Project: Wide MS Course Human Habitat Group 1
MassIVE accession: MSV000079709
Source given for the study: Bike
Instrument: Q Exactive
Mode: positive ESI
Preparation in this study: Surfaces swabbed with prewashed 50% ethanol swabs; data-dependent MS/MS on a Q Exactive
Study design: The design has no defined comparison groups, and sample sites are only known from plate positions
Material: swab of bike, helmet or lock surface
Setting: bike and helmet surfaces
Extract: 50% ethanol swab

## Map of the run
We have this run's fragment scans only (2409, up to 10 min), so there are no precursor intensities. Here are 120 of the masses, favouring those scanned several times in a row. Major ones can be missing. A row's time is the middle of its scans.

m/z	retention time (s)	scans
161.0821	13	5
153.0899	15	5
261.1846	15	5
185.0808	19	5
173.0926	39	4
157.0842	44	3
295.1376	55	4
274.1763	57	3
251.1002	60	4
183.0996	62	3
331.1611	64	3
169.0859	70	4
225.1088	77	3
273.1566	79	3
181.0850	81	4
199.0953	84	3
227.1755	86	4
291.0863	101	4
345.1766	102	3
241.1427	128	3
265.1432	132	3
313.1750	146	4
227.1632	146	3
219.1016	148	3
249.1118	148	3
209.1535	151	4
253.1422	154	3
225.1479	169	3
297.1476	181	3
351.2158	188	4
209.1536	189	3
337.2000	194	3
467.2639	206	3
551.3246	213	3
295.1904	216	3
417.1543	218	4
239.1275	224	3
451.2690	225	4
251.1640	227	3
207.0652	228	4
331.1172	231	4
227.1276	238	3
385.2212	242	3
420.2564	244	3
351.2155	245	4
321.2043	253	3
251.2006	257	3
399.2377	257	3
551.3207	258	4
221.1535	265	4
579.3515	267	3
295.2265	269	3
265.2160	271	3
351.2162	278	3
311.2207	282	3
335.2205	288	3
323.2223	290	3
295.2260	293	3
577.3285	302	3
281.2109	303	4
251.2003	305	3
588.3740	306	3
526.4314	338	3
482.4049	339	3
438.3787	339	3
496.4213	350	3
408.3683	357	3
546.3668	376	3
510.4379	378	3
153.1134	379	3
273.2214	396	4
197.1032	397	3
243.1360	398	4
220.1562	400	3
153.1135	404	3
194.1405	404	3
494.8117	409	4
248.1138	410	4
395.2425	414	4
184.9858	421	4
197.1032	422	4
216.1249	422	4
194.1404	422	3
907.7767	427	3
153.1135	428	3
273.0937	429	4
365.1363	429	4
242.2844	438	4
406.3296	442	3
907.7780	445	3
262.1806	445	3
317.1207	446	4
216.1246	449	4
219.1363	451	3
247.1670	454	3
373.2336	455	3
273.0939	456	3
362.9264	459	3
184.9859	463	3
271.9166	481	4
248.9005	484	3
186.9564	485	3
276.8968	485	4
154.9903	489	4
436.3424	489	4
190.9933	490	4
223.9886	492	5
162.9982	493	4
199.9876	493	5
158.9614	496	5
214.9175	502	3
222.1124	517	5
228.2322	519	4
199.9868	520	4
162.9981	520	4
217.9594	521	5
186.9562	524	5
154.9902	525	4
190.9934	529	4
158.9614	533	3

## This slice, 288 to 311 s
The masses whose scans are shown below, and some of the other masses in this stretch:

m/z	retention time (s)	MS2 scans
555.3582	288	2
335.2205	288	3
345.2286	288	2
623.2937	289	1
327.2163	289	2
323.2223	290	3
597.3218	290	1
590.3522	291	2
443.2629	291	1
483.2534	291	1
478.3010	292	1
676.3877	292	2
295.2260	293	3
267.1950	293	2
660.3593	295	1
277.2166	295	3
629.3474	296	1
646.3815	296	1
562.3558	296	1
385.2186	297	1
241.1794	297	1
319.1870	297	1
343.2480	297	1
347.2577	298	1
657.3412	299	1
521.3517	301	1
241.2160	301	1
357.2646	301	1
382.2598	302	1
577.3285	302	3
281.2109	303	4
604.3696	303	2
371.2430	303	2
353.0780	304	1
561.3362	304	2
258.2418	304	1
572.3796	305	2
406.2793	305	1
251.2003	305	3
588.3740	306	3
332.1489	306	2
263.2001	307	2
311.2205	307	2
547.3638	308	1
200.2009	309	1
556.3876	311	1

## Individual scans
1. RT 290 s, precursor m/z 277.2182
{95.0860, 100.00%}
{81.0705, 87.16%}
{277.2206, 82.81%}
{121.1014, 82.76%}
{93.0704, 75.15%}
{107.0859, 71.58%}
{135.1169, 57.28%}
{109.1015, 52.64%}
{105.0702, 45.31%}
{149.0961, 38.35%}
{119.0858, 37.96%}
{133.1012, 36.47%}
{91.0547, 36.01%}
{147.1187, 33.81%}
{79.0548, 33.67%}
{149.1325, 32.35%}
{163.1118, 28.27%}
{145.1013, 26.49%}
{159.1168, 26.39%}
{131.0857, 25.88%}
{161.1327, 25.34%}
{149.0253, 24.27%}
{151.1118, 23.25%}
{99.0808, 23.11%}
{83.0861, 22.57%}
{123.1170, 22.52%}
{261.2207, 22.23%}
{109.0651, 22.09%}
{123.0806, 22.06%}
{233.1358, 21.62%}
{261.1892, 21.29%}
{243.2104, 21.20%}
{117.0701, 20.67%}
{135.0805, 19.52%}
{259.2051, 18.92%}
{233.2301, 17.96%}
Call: Small ions: 163.1118 C11H15O+, 161.1327 C12H17+, 151.1118 C10H15O+, 149.0961 C10H13O+, 145.1013 C11H13+, 135.1169 C10H15+, 135.0805 C9H11O+, 133.1012 C10H13+, 131.0857 C10H11+, 123.1170 C9H15+, 119.0858 C9H11+, 117.0701 C9H9+, 109.1015 C8H13+, 109.0651 C7H9O+, 107.0859 C8H11+, 105.0702 C8H9+, 99.0808 C6H11O+, 95.0860 C7H11+, 93.0704 C7H9+, 91.0547 C7H7+, 83.0861 C6H11+, 81.0705 C6H9+, 79.0548 C6H7+. Formula: undetermined. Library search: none.

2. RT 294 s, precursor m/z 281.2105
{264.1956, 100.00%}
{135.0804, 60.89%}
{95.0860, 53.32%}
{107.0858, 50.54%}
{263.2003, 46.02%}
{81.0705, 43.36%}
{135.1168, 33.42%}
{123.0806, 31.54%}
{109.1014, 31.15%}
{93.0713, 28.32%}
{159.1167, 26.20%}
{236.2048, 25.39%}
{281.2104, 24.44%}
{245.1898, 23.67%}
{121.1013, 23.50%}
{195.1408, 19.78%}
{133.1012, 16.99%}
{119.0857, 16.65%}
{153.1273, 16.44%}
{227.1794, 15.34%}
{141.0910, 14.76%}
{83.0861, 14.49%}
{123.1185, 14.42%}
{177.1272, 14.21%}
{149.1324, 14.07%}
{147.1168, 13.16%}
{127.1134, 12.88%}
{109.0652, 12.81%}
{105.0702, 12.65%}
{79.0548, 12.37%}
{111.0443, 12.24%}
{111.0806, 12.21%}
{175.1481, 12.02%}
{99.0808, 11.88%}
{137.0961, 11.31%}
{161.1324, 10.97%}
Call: Ion formula C17H29O3+; adduct and structure open.
Fragment ions:
  m/z 79.0548 C6H7+
  m/z 81.0705 C6H9+
  m/z 83.0861 C6H11+
  m/z 95.0860 C7H11+
  m/z 99.0808 C6H11O+
  m/z 105.0702 C8H9+
  m/z 107.0858 C8H11+
  m/z 109.0652 C7H9O+
  m/z 109.1014 C8H13+
  m/z 111.0443 C6H7O2+
  m/z 111.0806 C7H11O+
  m/z 119.0857 C9H11+
  m/z 133.1012 C10H13+
  m/z 135.0804 C9H11O+
  m/z 135.1168 C10H15+
  m/z 137.0961 C9H13O+
  m/z 141.0910 C8H13O2+
  m/z 147.1168 C11H15+
  m/z 149.1324 C11H17+
  m/z 153.1273 C10H17O+
  m/z 161.1324 C12H17+
  m/z 175.1481 C13H19+
  m/z 177.1272 C12H17O+
  m/z 227.1794 C17H23+ (3 H2O lost)
  m/z 245.1898 C17H25O+ (2 H2O lost)
  m/z 263.2003 C17H27O2+ (H2O lost)
  m/z 281.2104 C17H29O3+ (precursor)

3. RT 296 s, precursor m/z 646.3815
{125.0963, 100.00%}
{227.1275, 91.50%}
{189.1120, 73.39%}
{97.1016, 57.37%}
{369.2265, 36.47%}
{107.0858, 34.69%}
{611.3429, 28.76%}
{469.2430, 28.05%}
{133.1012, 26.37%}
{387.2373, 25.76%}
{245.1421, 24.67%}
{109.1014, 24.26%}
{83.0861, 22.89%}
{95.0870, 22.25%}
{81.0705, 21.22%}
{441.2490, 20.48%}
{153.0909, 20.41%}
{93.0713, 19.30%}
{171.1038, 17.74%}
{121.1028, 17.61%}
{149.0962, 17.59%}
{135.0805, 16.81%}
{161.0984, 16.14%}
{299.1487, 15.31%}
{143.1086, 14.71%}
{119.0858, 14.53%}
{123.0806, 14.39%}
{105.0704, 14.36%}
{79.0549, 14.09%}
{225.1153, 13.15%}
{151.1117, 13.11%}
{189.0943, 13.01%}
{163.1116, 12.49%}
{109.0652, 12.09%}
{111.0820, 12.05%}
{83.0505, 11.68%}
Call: Small ions: 163.1116 C11H15O+, 151.1117 C10H15O+, 149.0962 C10H13O+, 135.0805 C9H11O+, 133.1012 C10H13+, 119.0858 C9H11+, 109.1014 C8H13+, 109.0652 C7H9O+, 107.0858 C8H11+, 105.0704 C8H9+, 97.1016 C7H13+, 83.0861 C6H11+, 81.0705 C6H9+, 79.0549 C6H7+. Candidate ion formulas, none certain: C32H56NO12+, score 0.11. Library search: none.

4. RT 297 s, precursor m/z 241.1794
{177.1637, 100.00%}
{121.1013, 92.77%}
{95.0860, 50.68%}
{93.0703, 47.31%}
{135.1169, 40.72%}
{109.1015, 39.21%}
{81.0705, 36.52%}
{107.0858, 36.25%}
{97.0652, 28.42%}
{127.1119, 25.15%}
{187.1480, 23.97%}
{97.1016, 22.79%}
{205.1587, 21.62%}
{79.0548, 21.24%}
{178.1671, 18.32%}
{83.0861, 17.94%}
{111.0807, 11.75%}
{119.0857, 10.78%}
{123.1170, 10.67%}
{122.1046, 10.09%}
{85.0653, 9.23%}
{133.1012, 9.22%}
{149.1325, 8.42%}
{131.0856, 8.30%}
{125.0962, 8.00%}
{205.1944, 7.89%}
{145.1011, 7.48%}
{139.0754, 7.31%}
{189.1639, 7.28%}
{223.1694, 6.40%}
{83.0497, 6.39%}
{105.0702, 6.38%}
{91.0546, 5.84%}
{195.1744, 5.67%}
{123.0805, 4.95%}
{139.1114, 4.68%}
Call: Level 3: related to the [M+H-H2O]+ ion of Brassylic acid, O=C(O)CCCCCCCCCCCC(=O)O, with +CH2 (+14.0157 Da). That gives C14H25O3+. Most simply one more CH2 (methylated form or homolog), position undetermined. The link is tentative.
Fragment ions:
  m/z 79.0548 C6H7+
  m/z 81.0705 C6H9+
  m/z 83.0497 C5H7O+
  m/z 83.0861 C6H11+
  m/z 85.0653 C5H9O+
  m/z 91.0546 C7H7+
  m/z 93.0703 C7H9+
  m/z 95.0860 C7H11+
  m/z 97.0652 C6H9O+
  m/z 97.1016 C7H13+
  m/z 105.0702 C8H9+
  m/z 107.0858 C8H11+
  m/z 109.1015 C8H13+
  m/z 111.0807 C7H11O+
  m/z 119.0857 C9H11+
  m/z 123.1170 C9H15+
  m/z 131.0856 C10H11+
  m/z 135.1169 C10H15+
  m/z 139.1114 C9H15O+
  m/z 145.1011 C11H13+
  m/z 149.1325 C11H17+ (C3H8O3 lost)
  m/z 177.1637 C13H21+ (CH2O2 + H2O lost)
  m/z 187.1480 C14H19+ (3 H2O lost)
  m/z 195.1744 C13H23O+ (CH2O2 lost)
  m/z 205.1587 C14H21O+ (2 H2O lost)
  m/z 223.1694 C14H23O2+ (H2O lost)

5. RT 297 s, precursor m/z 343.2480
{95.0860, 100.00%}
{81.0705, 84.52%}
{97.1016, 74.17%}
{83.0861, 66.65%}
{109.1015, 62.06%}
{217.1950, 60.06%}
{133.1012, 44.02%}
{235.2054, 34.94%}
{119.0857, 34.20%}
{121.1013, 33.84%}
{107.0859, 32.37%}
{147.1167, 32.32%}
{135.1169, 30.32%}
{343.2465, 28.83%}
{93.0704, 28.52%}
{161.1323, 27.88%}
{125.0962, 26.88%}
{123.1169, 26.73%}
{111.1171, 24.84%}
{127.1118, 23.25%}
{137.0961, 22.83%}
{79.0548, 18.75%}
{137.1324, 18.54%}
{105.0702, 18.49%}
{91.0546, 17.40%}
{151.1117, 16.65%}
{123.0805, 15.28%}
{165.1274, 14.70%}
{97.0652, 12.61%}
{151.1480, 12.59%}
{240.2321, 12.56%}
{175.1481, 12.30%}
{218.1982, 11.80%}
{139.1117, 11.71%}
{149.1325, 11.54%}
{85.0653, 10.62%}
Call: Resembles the [M+H]+ spectrum of Nephrosteranic acid (CCCCCCCCCCCC1OC(=O)C(C)C1C(=O)O, m/z 299.2217); the precursor differs by +C2H4O. Formula C19H34O5, [M+H]+. The link is tentative.
Fragment ions:
  m/z 79.0548 C6H7+
  m/z 81.0705 C6H9+
  m/z 83.0861 C6H11+
  m/z 91.0546 C7H7+
  m/z 93.0704 C7H9+
  m/z 95.0860 C7H11+
  m/z 97.0652 C6H9O+
  m/z 97.1016 C7H13+
  m/z 105.0702 C8H9+
  m/z 107.0859 C8H11+
  m/z 109.1015 C8H13+
  m/z 119.0857 C9H11+
  m/z 123.1169 C9H15+
  m/z 127.1118 C8H15O+
  m/z 133.1012 C10H13+
  m/z 135.1169 C10H15+
  m/z 137.0961 C9H13O+
  m/z 137.1324 C10H17+
  m/z 139.1117 C9H15O+
  m/z 147.1167 C11H15+
  m/z 149.1325 C11H17+
  m/z 151.1117 C10H15O+
  m/z 161.1323 C12H17+
  m/z 165.1274 C11H17O+
  m/z 175.1481 C13H19+
  m/z 217.1950 C16H25+
  m/z 235.2054 C16H27O+
  m/z 343.2465 C19H35O5+ (precursor)

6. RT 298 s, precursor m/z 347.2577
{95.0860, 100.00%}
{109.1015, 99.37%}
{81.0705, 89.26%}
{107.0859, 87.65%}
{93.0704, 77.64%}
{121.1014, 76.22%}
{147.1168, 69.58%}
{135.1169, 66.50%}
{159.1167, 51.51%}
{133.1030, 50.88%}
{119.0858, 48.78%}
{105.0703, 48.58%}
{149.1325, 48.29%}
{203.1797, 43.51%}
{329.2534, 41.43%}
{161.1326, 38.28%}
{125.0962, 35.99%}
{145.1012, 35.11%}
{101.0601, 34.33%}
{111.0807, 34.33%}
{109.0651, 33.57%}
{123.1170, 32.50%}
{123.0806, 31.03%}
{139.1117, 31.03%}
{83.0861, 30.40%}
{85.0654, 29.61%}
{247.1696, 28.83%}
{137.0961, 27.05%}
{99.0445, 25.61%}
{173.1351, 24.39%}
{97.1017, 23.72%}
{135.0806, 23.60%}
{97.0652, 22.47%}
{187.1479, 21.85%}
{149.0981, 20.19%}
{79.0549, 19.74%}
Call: Ion formula C22H35O3+; adduct and structure open.
Fragment ions:
  m/z 79.0549 C6H7+
  m/z 81.0705 C6H9+
  m/z 83.0861 C6H11+
  m/z 85.0654 C5H9O+
  m/z 93.0704 C7H9+
  m/z 95.0860 C7H11+
  m/z 97.0652 C6H9O+
  m/z 97.1017 C7H13+
  m/z 99.0445 C5H7O2+
  m/z 101.0601 C5H9O2+
  m/z 105.0703 C8H9+
  m/z 107.0859 C8H11+
  m/z 109.0651 C7H9O+
  m/z 109.1015 C8H13+
  m/z 111.0807 C7H11O+
  m/z 119.0858 C9H11+
  m/z 123.1170 C9H15+
  m/z 135.0806 C9H11O+
  m/z 135.1169 C10H15+
  m/z 137.0961 C9H13O+
  m/z 139.1117 C9H15O+
  m/z 145.1012 C11H13+
  m/z 147.1168 C11H15+
  m/z 149.1325 C11H17+
  m/z 159.1167 C12H15+
  m/z 161.1326 C12H17+
  m/z 187.1479 C14H19+
  m/z 203.1797 C15H23+
  m/z 247.1696 C16H23O2+

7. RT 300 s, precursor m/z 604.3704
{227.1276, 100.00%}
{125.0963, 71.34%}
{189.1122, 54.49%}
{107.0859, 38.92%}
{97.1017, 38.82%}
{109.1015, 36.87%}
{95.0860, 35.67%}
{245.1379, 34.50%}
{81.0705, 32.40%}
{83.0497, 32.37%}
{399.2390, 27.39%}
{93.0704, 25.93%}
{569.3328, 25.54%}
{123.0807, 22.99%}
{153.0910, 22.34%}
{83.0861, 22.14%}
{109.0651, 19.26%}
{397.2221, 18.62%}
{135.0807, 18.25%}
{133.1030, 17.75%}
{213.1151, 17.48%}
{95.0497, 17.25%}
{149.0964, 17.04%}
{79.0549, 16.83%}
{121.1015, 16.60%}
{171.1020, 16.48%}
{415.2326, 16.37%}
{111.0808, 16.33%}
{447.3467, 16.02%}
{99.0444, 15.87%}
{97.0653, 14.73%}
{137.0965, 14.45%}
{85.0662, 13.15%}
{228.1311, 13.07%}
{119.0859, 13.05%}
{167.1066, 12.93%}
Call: Tentative composition C30H54NO11+.
Fragment ions:
  m/z 79.0549 C6H7+
  m/z 81.0705 C6H9+
  m/z 83.0497 C5H7O+
  m/z 83.0861 C6H11+
  m/z 93.0704 C7H9+
  m/z 95.0497 C6H7O+
  m/z 95.0860 C7H11+
  m/z 97.0653 C6H9O+
  m/z 97.1017 C7H13+
  m/z 99.0444 C5H7O2+
  m/z 107.0859 C8H11+
  m/z 109.0651 C7H9O+
  m/z 109.1015 C8H13+
  m/z 111.0808 C7H11O+
  m/z 119.0859 C9H11+
  m/z 135.0807 C9H11O+
  m/z 137.0965 C9H13O+
  m/z 149.0964 C10H13O+
  m/z 153.0910 C9H13O2+
  m/z 167.1066 C10H15O2+
  m/z 171.1020 C9H15O3+
  m/z 189.1122 C9H17O4+
  m/z 213.1151 C14H15NO+•
  m/z 227.1276 C12H19O4+
  m/z 245.1379 C12H21O5+
  m/z 397.2221 C21H33O7+
  m/z 399.2390 C21H35O7+
  m/z 415.2326 C21H35O8+
  m/z 447.3467 C28H47O4+
  m/z 569.3328 C30H49O10+ (H2O + NH3 lost)

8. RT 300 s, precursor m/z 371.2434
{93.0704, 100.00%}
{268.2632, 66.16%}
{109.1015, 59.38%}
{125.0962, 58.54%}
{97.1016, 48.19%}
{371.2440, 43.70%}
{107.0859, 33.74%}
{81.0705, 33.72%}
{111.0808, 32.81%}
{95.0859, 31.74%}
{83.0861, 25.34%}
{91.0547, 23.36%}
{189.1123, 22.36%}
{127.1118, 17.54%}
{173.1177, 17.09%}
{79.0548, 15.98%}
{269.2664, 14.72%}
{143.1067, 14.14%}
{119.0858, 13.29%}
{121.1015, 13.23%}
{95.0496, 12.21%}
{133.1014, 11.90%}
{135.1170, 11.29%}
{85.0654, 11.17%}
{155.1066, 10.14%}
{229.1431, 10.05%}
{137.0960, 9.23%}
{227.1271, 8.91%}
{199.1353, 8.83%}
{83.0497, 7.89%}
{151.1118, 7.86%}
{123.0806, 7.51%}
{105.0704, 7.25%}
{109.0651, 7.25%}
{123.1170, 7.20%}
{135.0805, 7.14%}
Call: C20H35O6+; most likely C20H34O6 as [M+H]+. No structure assigned.
Fragment ions:
  m/z 79.0548 C6H7+
  m/z 81.0705 C6H9+
  m/z 83.0497 C5H7O+
  m/z 83.0861 C6H11+
  m/z 85.0654 C5H9O+
  m/z 91.0547 C7H7+
  m/z 93.0704 C7H9+
  m/z 95.0496 C6H7O+
  m/z 95.0859 C7H11+
  m/z 97.1016 C7H13+
  m/z 105.0704 C8H9+
  m/z 107.0859 C8H11+
  m/z 109.0651 C7H9O+
  m/z 109.1015 C8H13+
  m/z 111.0808 C7H11O+
  m/z 119.0858 C9H11+
  m/z 123.1170 C9H15+
  m/z 127.1118 C8H15O+
  m/z 133.1014 C10H13+
  m/z 135.0805 C9H11O+
  m/z 135.1170 C10H15+
  m/z 137.0960 C9H13O+
  m/z 143.1067 C8H15O2+
  m/z 151.1118 C10H15O+
  m/z 155.1066 C9H15O2+
  m/z 173.1177 C9H17O3+
  m/z 189.1123 C9H17O4+
  m/z 229.1431 C12H21O4+
  m/z 371.2440 C20H35O6+ (precursor)

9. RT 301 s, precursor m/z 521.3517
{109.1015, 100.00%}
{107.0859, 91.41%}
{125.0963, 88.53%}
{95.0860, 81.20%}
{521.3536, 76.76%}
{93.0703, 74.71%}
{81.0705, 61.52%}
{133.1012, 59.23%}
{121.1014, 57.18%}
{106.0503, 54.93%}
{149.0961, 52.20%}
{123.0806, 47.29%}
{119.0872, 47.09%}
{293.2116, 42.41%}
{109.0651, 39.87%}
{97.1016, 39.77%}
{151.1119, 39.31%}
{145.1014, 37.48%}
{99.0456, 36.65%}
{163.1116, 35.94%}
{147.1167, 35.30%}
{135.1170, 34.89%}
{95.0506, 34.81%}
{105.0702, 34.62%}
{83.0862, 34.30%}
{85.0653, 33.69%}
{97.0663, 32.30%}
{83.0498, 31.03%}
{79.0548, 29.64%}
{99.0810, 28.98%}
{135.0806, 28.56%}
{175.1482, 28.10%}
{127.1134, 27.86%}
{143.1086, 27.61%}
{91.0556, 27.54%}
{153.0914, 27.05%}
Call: Small ions: 163.1116 C11H15O+, 153.0914 C9H13O2+, 151.1119 C10H15O+, 149.0961 C10H13O+, 147.1167 C11H15+, 145.1014 C11H13+, 135.1170 C10H15+, 135.0806 C9H11O+, 133.1012 C10H13+, 109.1015 C8H13+, 109.0651 C7H9O+, 107.0859 C8H11+, 106.0503 C3H8NO3+, 105.0702 C8H9+, 99.0810 C6H11O+, 97.1016 C7H13+, 95.0860 C7H11+, 93.0703 C7H9+, 85.0653 C5H9O+, 83.0862 C6H11+, 83.0498 C5H7O+, 81.0705 C6H9+, 79.0548 C6H7+. Formula: undetermined. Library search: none.

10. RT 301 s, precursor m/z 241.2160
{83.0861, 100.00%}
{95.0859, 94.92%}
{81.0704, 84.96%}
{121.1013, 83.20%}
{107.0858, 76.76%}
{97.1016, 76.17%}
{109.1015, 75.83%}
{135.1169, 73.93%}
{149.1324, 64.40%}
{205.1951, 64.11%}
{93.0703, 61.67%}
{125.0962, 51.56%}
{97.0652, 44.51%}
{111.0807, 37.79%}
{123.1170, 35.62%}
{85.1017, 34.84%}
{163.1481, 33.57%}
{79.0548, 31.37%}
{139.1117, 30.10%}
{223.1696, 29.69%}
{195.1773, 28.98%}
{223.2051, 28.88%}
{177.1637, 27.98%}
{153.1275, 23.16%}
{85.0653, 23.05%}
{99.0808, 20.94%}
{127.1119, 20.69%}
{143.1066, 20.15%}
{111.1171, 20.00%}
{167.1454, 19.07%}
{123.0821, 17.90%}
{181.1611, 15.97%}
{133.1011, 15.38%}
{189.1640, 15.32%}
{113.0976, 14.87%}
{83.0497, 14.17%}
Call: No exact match. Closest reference: Lactobacillic acid, CCCCCCC1CC1CCCCCCCCCC(=O)O ([M+H]+ 297.2788), shifted by -56.0626 (-C4H8). Ion C15H29O2+, neutral C15H28O2. The link is tentative.
Fragment ions:
  m/z 79.0548 C6H7+
  m/z 81.0704 C6H9+
  m/z 83.0497 C5H7O+
  m/z 83.0861 C6H11+
  m/z 85.0653 C5H9O+
  m/z 85.1017 C6H13+
  m/z 93.0703 C7H9+
  m/z 95.0859 C7H11+
  m/z 97.0652 C6H9O+
  m/z 97.1016 C7H13+
  m/z 107.0858 C8H11+
  m/z 109.1015 C8H13+
  m/z 111.0807 C7H11O+
  m/z 111.1171 C8H15+
  m/z 123.1170 C9H15+
  m/z 139.1117 C9H15O+
  m/z 143.1066 C8H15O2+ (C7H14 lost)
  m/z 153.1275 C10H17O+ (C5H12O lost)
  m/z 163.1481 C12H19+
  m/z 177.1637 C13H21+
  m/z 205.1951 C15H25+ (2 H2O lost)
  m/z 223.2051 C15H27O+ (H2O lost)

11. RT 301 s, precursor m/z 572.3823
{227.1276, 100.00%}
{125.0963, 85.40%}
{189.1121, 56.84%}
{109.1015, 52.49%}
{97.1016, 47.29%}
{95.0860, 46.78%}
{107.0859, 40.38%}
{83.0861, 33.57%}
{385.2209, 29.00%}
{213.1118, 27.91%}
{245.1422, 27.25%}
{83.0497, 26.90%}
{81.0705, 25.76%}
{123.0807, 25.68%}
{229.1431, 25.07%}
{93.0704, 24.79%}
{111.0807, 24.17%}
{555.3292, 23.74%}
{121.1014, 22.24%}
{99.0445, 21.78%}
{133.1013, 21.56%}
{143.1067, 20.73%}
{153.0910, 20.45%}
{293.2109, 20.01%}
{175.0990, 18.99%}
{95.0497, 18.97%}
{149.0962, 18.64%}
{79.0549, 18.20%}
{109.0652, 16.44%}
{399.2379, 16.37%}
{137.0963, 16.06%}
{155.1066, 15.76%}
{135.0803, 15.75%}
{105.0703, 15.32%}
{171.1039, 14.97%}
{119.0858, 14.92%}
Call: Small ions: 155.1066 C9H15O2+, 149.0962 C10H13O+, 143.1067 C8H15O2+, 137.0963 C9H13O+, 135.0803 C9H11O+, 133.1013 C10H13+, 119.0858 C9H11+, 111.0807 C7H11O+, 109.1015 C8H13+, 109.0652 C7H9O+, 107.0859 C8H11+, 105.0703 C8H9+, 99.0445 C5H7O2+, 97.1016 C7H13+, 95.0860 C7H11+, 95.0497 C6H7O+, 93.0704 C7H9+, 83.0861 C6H11+, 83.0497 C5H7O+, 81.0705 C6H9+, 79.0549 C6H7+. Formula: undetermined. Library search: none.

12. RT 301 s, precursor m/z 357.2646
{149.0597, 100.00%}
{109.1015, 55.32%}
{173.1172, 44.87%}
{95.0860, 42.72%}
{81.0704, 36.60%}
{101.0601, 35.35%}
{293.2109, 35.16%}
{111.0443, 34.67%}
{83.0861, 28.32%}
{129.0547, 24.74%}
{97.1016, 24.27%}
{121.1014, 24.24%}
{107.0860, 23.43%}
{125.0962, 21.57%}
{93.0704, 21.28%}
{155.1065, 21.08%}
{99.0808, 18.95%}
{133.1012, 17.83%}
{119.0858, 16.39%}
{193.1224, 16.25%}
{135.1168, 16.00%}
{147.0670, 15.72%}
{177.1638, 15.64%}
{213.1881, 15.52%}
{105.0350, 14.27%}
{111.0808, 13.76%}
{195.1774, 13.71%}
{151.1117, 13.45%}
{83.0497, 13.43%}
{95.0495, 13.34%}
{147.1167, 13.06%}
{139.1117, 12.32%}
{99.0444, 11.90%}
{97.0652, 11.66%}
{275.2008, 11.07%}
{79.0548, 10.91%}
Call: Small ions: 173.1172 C9H17O3+, 155.1065 C9H15O2+, 151.1117 C10H15O+, 147.1167 C11H15+, 147.0670 C7H7N4+, 139.1117 C9H15O+, 135.1168 C10H15+, 133.1012 C10H13+, 129.0547 C6H9O3+, 119.0858 C9H11+, 111.0808 C7H11O+, 111.0443 C6H7O2+, 109.1015 C8H13+, 107.0860 C8H11+, 101.0601 C5H9O2+, 99.0808 C6H11O+, 99.0444 C5H7O2+, 97.1016 C7H13+, 97.0652 C6H9O+, 95.0860 C7H11+, 95.0495 C6H7O+, 93.0704 C7H9+, 83.0861 C6H11+, 83.0497 C5H7O+, 81.0704 C6H9+, 79.0548 C6H7+. Formula: undetermined. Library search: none.

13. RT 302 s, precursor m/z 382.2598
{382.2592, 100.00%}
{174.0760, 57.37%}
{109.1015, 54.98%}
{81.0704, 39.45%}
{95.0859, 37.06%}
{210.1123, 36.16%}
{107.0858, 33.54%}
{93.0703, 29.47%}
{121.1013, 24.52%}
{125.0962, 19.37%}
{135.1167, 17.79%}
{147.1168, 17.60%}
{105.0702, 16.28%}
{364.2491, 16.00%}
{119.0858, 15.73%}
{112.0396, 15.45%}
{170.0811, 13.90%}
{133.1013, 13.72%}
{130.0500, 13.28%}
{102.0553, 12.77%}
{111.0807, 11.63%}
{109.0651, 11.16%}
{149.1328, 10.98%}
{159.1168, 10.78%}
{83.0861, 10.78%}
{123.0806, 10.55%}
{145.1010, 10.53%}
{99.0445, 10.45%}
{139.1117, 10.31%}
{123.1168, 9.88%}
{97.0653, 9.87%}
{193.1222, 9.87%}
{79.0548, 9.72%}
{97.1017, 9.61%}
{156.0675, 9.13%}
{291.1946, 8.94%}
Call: Mass differences fit H2O to 364.2491. Candidate ion formulas, none certain: C21H36NO5+, score 0.80. Top candidate: [M+H]+ of C21H35NO5. Under C21H36NO5+: peaks explained: 364.2491 C21H34NO4+, 210.1123 C11H16NO3+, 193.1222 C12H17O2+, 174.0760 C7H12NO4+, 170.0811 C8H12NO3+, 159.1168 C12H15+, 149.1328 C11H17+, 147.1168 C11H15+, 145.1010 C11H13+, 139.1117 C9H15O+, 135.1167 C10H15+, 133.1013 C10H13+, 130.0500 C5H8NO3+, 123.1168 C9H15+, 119.0858 C9H11+, 112.0396 C5H6NO2+, 111.0807 C7H11O+, 109.1015 C8H13+, 109.0651 C7H9O+, 107.0858 C8H11+, 105.0702 C8H9+, 102.0553 C4H8NO2+, 99.0445 C5H7O2+, 97.1017 C7H13+, 97.0653 C6H9O+, 95.0859 C7H11+, 93.0703 C7H9+, 83.0861 C6H11+, 81.0704 C6H9+, 79.0548 C6H7+. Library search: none. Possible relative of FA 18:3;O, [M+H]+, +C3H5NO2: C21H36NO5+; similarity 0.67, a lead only.

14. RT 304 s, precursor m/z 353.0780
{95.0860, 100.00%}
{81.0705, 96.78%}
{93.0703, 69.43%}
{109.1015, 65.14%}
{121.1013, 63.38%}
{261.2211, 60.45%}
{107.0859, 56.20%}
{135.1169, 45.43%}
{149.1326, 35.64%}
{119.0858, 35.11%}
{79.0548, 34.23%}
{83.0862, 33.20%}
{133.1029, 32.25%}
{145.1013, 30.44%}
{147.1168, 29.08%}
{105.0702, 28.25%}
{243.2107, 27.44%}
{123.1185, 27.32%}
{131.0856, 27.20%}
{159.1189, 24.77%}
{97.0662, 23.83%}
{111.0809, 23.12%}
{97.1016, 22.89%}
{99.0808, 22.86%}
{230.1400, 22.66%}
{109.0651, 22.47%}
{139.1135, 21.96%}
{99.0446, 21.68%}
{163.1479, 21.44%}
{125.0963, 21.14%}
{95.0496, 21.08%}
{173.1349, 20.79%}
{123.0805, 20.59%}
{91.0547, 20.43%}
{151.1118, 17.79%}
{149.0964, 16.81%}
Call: [M+K]+ of C18H18O5; best candidate, uncertain: Diethylene glycol dibenzoate, O=C(OCCOCCOC(=O)c1ccccc1)c1ccccc1. Another ion of the same compound would help confirm this.
Fragment ions:
  m/z 79.0548 C6H7+
  m/z 81.0705 C6H9+
  m/z 83.0862 C6H11+
  m/z 91.0547 C7H7+
  m/z 93.0703 C7H9+
  m/z 95.0496 C6H7O+
  m/z 95.0860 C7H11+
  m/z 97.1016 C7H13+
  m/z 99.0446 C5H7O2+
  m/z 99.0808 C6H11O+
  m/z 105.0702 C8H9+
  m/z 107.0859 C8H11+
  m/z 109.0651 C7H9O+
  m/z 109.1015 C8H13+
  m/z 111.0809 C7H11O+
  m/z 119.0858 C9H11+
  m/z 131.0856 C10H11+
  m/z 135.1169 C10H15+
  m/z 145.1013 C11H13+
  m/z 147.1168 C11H15+
  m/z 149.0964 C10H13O+
  m/z 151.1118 C10H15O+

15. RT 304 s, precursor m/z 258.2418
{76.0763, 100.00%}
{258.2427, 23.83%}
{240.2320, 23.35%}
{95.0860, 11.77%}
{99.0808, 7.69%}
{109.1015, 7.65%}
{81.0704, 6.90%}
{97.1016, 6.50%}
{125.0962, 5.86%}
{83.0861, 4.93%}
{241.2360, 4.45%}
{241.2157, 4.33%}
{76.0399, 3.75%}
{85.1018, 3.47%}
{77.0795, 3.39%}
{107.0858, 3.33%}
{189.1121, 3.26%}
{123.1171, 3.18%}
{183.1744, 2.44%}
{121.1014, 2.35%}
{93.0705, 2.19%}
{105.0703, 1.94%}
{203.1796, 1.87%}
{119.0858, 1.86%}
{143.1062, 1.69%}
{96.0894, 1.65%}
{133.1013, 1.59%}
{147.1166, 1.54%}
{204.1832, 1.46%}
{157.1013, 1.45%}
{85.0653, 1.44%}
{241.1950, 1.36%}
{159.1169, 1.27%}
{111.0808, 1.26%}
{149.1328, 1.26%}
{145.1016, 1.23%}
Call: Tentative: Lauric isopropanolamide (C15H31NO2, [M+H]+), CCCCCCCCCCCC(=O)NCC(C)O, or a close isomer. The spectrum does not place double bonds or branches. Belongs to Fatty Acyls.
Fragment ions:
  m/z 76.0763 C3H10NO+
  m/z 81.0704 C6H9+
  m/z 83.0861 C6H11+
  m/z 85.1018 C6H13+
  m/z 95.0860 C7H11+
  m/z 97.1016 C7H13+
  m/z 109.1015 C8H13+
  m/z 123.1171 C9H15+
  m/z 183.1744 C12H23O+ (C3H9NO lost)
  m/z 240.2320 C15H30NO+ (H2O lost)
  m/z 241.2157 C15H29O2+ (NH3 lost)
  m/z 258.2427 C15H32NO2+ (precursor)

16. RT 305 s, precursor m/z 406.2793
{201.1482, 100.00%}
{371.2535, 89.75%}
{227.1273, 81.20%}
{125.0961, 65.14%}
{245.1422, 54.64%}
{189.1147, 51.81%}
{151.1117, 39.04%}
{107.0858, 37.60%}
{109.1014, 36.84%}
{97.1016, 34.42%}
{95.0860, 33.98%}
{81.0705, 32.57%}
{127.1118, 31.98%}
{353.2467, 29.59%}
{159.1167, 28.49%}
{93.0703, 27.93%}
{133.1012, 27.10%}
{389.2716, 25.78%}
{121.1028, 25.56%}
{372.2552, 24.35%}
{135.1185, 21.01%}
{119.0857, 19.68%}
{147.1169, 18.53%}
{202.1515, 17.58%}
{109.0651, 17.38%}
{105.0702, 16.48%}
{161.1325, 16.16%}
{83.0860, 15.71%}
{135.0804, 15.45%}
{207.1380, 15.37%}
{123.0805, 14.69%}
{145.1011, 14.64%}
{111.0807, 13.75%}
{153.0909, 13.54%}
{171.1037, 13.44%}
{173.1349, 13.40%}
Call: Ion formula C20H40NO7+; adduct and structure open. Likely class: Glycerolipids.
Fragment ions:
  m/z 81.0705 C6H9+
  m/z 83.0860 C6H11+
  m/z 93.0703 C7H9+
  m/z 95.0860 C7H11+
  m/z 97.1016 C7H13+
  m/z 105.0702 C8H9+
  m/z 107.0858 C8H11+
  m/z 109.0651 C7H9O+
  m/z 109.1014 C8H13+
  m/z 111.0807 C7H11O+
  m/z 119.0857 C9H11+
  m/z 127.1118 C8H15O+
  m/z 133.1012 C10H13+
  m/z 135.0804 C9H11O+
  m/z 145.1011 C11H13+
  m/z 147.1169 C11H15+
  m/z 151.1117 C10H15O+
  m/z 153.0909 C9H13O2+
  m/z 159.1167 C12H15+
  m/z 161.1325 C12H17+
  m/z 171.1037 C12H13N+•
  m/z 189.1147 C12H15NO+•
  m/z 201.1482 C11H21O3+
  m/z 207.1380 C13H19O2+

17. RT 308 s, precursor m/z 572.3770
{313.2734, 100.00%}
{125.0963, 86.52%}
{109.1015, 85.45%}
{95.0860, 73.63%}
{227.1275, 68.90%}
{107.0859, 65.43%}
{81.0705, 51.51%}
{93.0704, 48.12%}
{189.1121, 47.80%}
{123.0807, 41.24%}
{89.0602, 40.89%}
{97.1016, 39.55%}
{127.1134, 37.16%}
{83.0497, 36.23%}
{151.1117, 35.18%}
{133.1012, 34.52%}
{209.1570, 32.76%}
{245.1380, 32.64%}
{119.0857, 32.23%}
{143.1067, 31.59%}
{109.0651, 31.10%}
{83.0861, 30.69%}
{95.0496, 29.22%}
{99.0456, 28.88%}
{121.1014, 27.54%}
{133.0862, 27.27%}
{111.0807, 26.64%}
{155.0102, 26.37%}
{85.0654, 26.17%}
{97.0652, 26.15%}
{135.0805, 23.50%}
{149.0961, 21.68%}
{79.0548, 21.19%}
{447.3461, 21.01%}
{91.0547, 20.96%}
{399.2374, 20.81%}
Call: Tentative composition C30H54NO9+. This spectrum alone may not be enough to confirm it.
Fragment ions:
  m/z 79.0548 C6H7+
  m/z 81.0705 C6H9+
  m/z 83.0497 C5H7O+
  m/z 83.0861 C6H11+
  m/z 85.0654 C5H9O+
  m/z 89.0602 C4H9O2+
  m/z 91.0547 C7H7+
  m/z 93.0704 C7H9+
  m/z 95.0496 C6H7O+
  m/z 95.0860 C7H11+
  m/z 97.0652 C6H9O+
  m/z 97.1016 C7H13+
  m/z 107.0859 C8H11+
  m/z 109.0651 C7H9O+
  m/z 109.1015 C8H13+
  m/z 111.0807 C7H11O+
  m/z 119.0857 C9H11+
  m/z 133.0862 C6H13O3+
  m/z 133.1012 C10H13+
  m/z 135.0805 C9H11O+
  m/z 143.1067 C8H15O2+
  m/z 149.0961 C10H13O+
  m/z 151.1117 C10H15O+
  m/z 189.1121 C9H17O4+
  m/z 227.1275 C12H19O4+
  m/z 245.1380 C12H21O5+
  m/z 313.2734 C19H37O3+
  m/z 399.2374 C21H35O7+
  m/z 447.3461 C28H47O4+

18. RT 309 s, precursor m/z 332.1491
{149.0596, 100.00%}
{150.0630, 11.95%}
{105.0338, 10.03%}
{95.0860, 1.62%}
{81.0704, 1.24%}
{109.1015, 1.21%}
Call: Appears at about the same time as scan 14, and the two masses fit one molecule, C18H18O5, as [M+K]+ there and [M+NH4]+ here. Best structure, with high confidence: Diethylene glycol dibenzoate, O=C(OCCOCCOC(=O)c1ccccc1)c1ccccc1 (C18H18O5, [M+NH4]+). Likely class: Benzene and substituted derivatives.
Candidates for C18H18O5 [M+NH4]+, with the chance of each:
  Diethylene glycol dibenzoate, O=C(OCCOCCOC(=O)c1ccccc1)c1ccccc1, p=97%
  none of these, p=3%
Fragment ions:
  m/z 105.0338 C7H5O+ benzoyl
  m/z 149.0596 C9H9O2+

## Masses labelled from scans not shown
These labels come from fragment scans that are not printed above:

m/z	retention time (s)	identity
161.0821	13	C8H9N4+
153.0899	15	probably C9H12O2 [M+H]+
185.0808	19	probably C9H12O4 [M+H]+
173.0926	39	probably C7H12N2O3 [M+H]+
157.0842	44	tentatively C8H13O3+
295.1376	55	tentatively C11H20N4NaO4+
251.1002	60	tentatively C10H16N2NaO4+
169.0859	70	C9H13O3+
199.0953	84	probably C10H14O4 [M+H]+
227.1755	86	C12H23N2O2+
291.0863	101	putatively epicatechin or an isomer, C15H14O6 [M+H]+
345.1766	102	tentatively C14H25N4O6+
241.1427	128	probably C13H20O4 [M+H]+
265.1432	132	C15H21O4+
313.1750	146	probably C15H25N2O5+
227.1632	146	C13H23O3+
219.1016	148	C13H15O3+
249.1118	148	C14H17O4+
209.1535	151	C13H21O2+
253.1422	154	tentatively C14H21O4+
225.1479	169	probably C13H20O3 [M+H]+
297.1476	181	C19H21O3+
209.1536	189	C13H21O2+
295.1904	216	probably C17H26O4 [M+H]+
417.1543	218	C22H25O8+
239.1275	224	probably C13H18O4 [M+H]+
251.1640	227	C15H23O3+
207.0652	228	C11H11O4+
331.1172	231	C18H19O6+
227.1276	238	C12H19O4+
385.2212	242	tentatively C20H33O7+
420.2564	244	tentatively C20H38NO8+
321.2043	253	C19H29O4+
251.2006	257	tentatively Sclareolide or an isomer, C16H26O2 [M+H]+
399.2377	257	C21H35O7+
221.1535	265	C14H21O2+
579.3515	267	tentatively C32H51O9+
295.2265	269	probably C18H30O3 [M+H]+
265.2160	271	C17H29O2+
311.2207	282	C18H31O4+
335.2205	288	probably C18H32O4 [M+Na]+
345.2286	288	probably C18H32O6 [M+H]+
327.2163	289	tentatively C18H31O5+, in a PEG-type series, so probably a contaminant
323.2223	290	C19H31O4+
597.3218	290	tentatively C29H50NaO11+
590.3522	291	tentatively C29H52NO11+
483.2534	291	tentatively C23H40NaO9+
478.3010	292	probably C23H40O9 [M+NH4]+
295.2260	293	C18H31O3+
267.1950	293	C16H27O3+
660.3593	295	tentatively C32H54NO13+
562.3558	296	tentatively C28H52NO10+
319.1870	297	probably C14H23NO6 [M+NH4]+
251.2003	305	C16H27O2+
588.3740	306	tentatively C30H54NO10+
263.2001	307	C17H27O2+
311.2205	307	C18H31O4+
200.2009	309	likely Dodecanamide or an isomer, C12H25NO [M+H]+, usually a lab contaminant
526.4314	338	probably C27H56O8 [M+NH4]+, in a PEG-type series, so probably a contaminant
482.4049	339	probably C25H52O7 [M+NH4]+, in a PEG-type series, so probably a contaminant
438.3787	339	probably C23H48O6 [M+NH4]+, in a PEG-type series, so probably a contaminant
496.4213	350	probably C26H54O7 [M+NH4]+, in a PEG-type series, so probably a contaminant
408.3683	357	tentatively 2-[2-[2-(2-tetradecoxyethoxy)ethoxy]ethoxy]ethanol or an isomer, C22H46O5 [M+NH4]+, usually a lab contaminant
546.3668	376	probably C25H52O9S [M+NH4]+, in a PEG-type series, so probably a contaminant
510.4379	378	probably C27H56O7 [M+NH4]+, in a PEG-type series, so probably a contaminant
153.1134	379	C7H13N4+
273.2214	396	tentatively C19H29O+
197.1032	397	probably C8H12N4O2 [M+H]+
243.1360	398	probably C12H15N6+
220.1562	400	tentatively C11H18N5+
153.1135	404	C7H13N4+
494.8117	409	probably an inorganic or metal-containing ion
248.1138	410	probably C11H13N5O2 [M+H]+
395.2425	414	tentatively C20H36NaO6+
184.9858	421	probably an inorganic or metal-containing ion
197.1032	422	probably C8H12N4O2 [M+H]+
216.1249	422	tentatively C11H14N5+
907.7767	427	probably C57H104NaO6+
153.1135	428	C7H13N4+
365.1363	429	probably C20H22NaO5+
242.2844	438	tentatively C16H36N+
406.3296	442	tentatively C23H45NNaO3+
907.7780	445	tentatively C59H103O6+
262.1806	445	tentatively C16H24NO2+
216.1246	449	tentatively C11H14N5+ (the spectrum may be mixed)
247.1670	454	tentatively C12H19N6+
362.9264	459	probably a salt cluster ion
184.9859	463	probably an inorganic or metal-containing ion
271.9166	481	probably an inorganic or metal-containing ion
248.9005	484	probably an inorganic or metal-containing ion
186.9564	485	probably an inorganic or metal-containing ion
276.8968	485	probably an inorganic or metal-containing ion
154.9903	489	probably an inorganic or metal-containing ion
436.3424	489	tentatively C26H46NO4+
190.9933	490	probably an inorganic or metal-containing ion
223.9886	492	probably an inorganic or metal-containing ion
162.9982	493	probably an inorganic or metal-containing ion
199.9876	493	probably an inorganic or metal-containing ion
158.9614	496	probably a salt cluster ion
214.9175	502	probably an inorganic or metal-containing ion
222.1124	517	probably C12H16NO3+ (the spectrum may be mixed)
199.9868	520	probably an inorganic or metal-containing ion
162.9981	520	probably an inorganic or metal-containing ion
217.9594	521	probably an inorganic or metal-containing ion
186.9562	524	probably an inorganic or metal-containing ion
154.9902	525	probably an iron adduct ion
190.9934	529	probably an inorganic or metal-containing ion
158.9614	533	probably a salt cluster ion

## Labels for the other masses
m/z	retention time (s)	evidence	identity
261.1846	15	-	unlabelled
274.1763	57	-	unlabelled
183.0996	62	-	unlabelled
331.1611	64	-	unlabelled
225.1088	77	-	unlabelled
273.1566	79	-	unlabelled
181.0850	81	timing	probably [M+H-H2O]+ of the molecule that gives 199.0953 (C10H14O4)
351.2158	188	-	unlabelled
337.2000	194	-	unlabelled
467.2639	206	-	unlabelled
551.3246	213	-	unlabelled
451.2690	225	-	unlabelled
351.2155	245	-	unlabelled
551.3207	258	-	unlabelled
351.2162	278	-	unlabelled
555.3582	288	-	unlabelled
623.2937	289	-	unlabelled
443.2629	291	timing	probably [M+H-H2O]+ of the molecule that gives 478.3010 (C23H40O9)
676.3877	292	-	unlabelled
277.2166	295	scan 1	unlabelled
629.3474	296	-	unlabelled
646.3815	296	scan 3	unlabelled
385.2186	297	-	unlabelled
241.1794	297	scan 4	C14H25O3+
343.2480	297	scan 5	probably C19H34O5 [M+H]+
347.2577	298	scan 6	C22H35O3+
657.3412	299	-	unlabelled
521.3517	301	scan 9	unlabelled
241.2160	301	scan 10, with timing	probably [M+H-NH3]+ of the molecule that gives 258.2418 (tentatively Lauric isopropanolamide or an isomer)
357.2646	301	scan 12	unlabelled
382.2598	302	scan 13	unlabelled
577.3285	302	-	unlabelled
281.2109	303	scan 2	C17H29O3+
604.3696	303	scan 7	tentatively C30H54NO11+
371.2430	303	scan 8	probably C20H34O6 [M+H]+, in a PEG-type series, so probably a contaminant
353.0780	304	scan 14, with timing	probably [M+K]+ of the molecule that gives 332.1489 (Diethylene glycol dibenzoate), usually a lab contaminant
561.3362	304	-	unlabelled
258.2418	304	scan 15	tentatively Lauric isopropanolamide or an isomer, C15H31NO2 [M+H]+
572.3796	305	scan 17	tentatively C30H54NO9+
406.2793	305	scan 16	C20H40NO7+
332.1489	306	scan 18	Diethylene glycol dibenzoate, C18H18O5 [M+NH4]+, usually a lab contaminant
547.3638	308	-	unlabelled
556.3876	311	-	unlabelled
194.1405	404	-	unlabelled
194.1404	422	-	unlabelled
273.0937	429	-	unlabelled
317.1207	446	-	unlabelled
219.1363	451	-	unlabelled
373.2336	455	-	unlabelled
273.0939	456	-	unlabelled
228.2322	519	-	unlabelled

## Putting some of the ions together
- At 84 s, 2 masses probably come from one molecule, C10H14O4: 199.0953 [M+H]+ and 181.0850 [M+H-H2O]+.
- At 292 s, 2 masses probably come from one molecule, C23H40O9: 478.3010 [M+NH4]+ and 443.2629 [M+H-H2O]+.
- At 304 s, 2 masses probably come from one molecule, tentatively Lauric isopropanolamide or an isomer (C15H31NO2): 258.2418 [M+H]+ and 241.2160 [M+H-NH3]+.
- At 306 s, 2 masses probably come from one molecule, Diethylene glycol dibenzoate (C18H18O5), usually a lab contaminant: 332.1489 [M+NH4]+ and 353.0780 [M+K]+.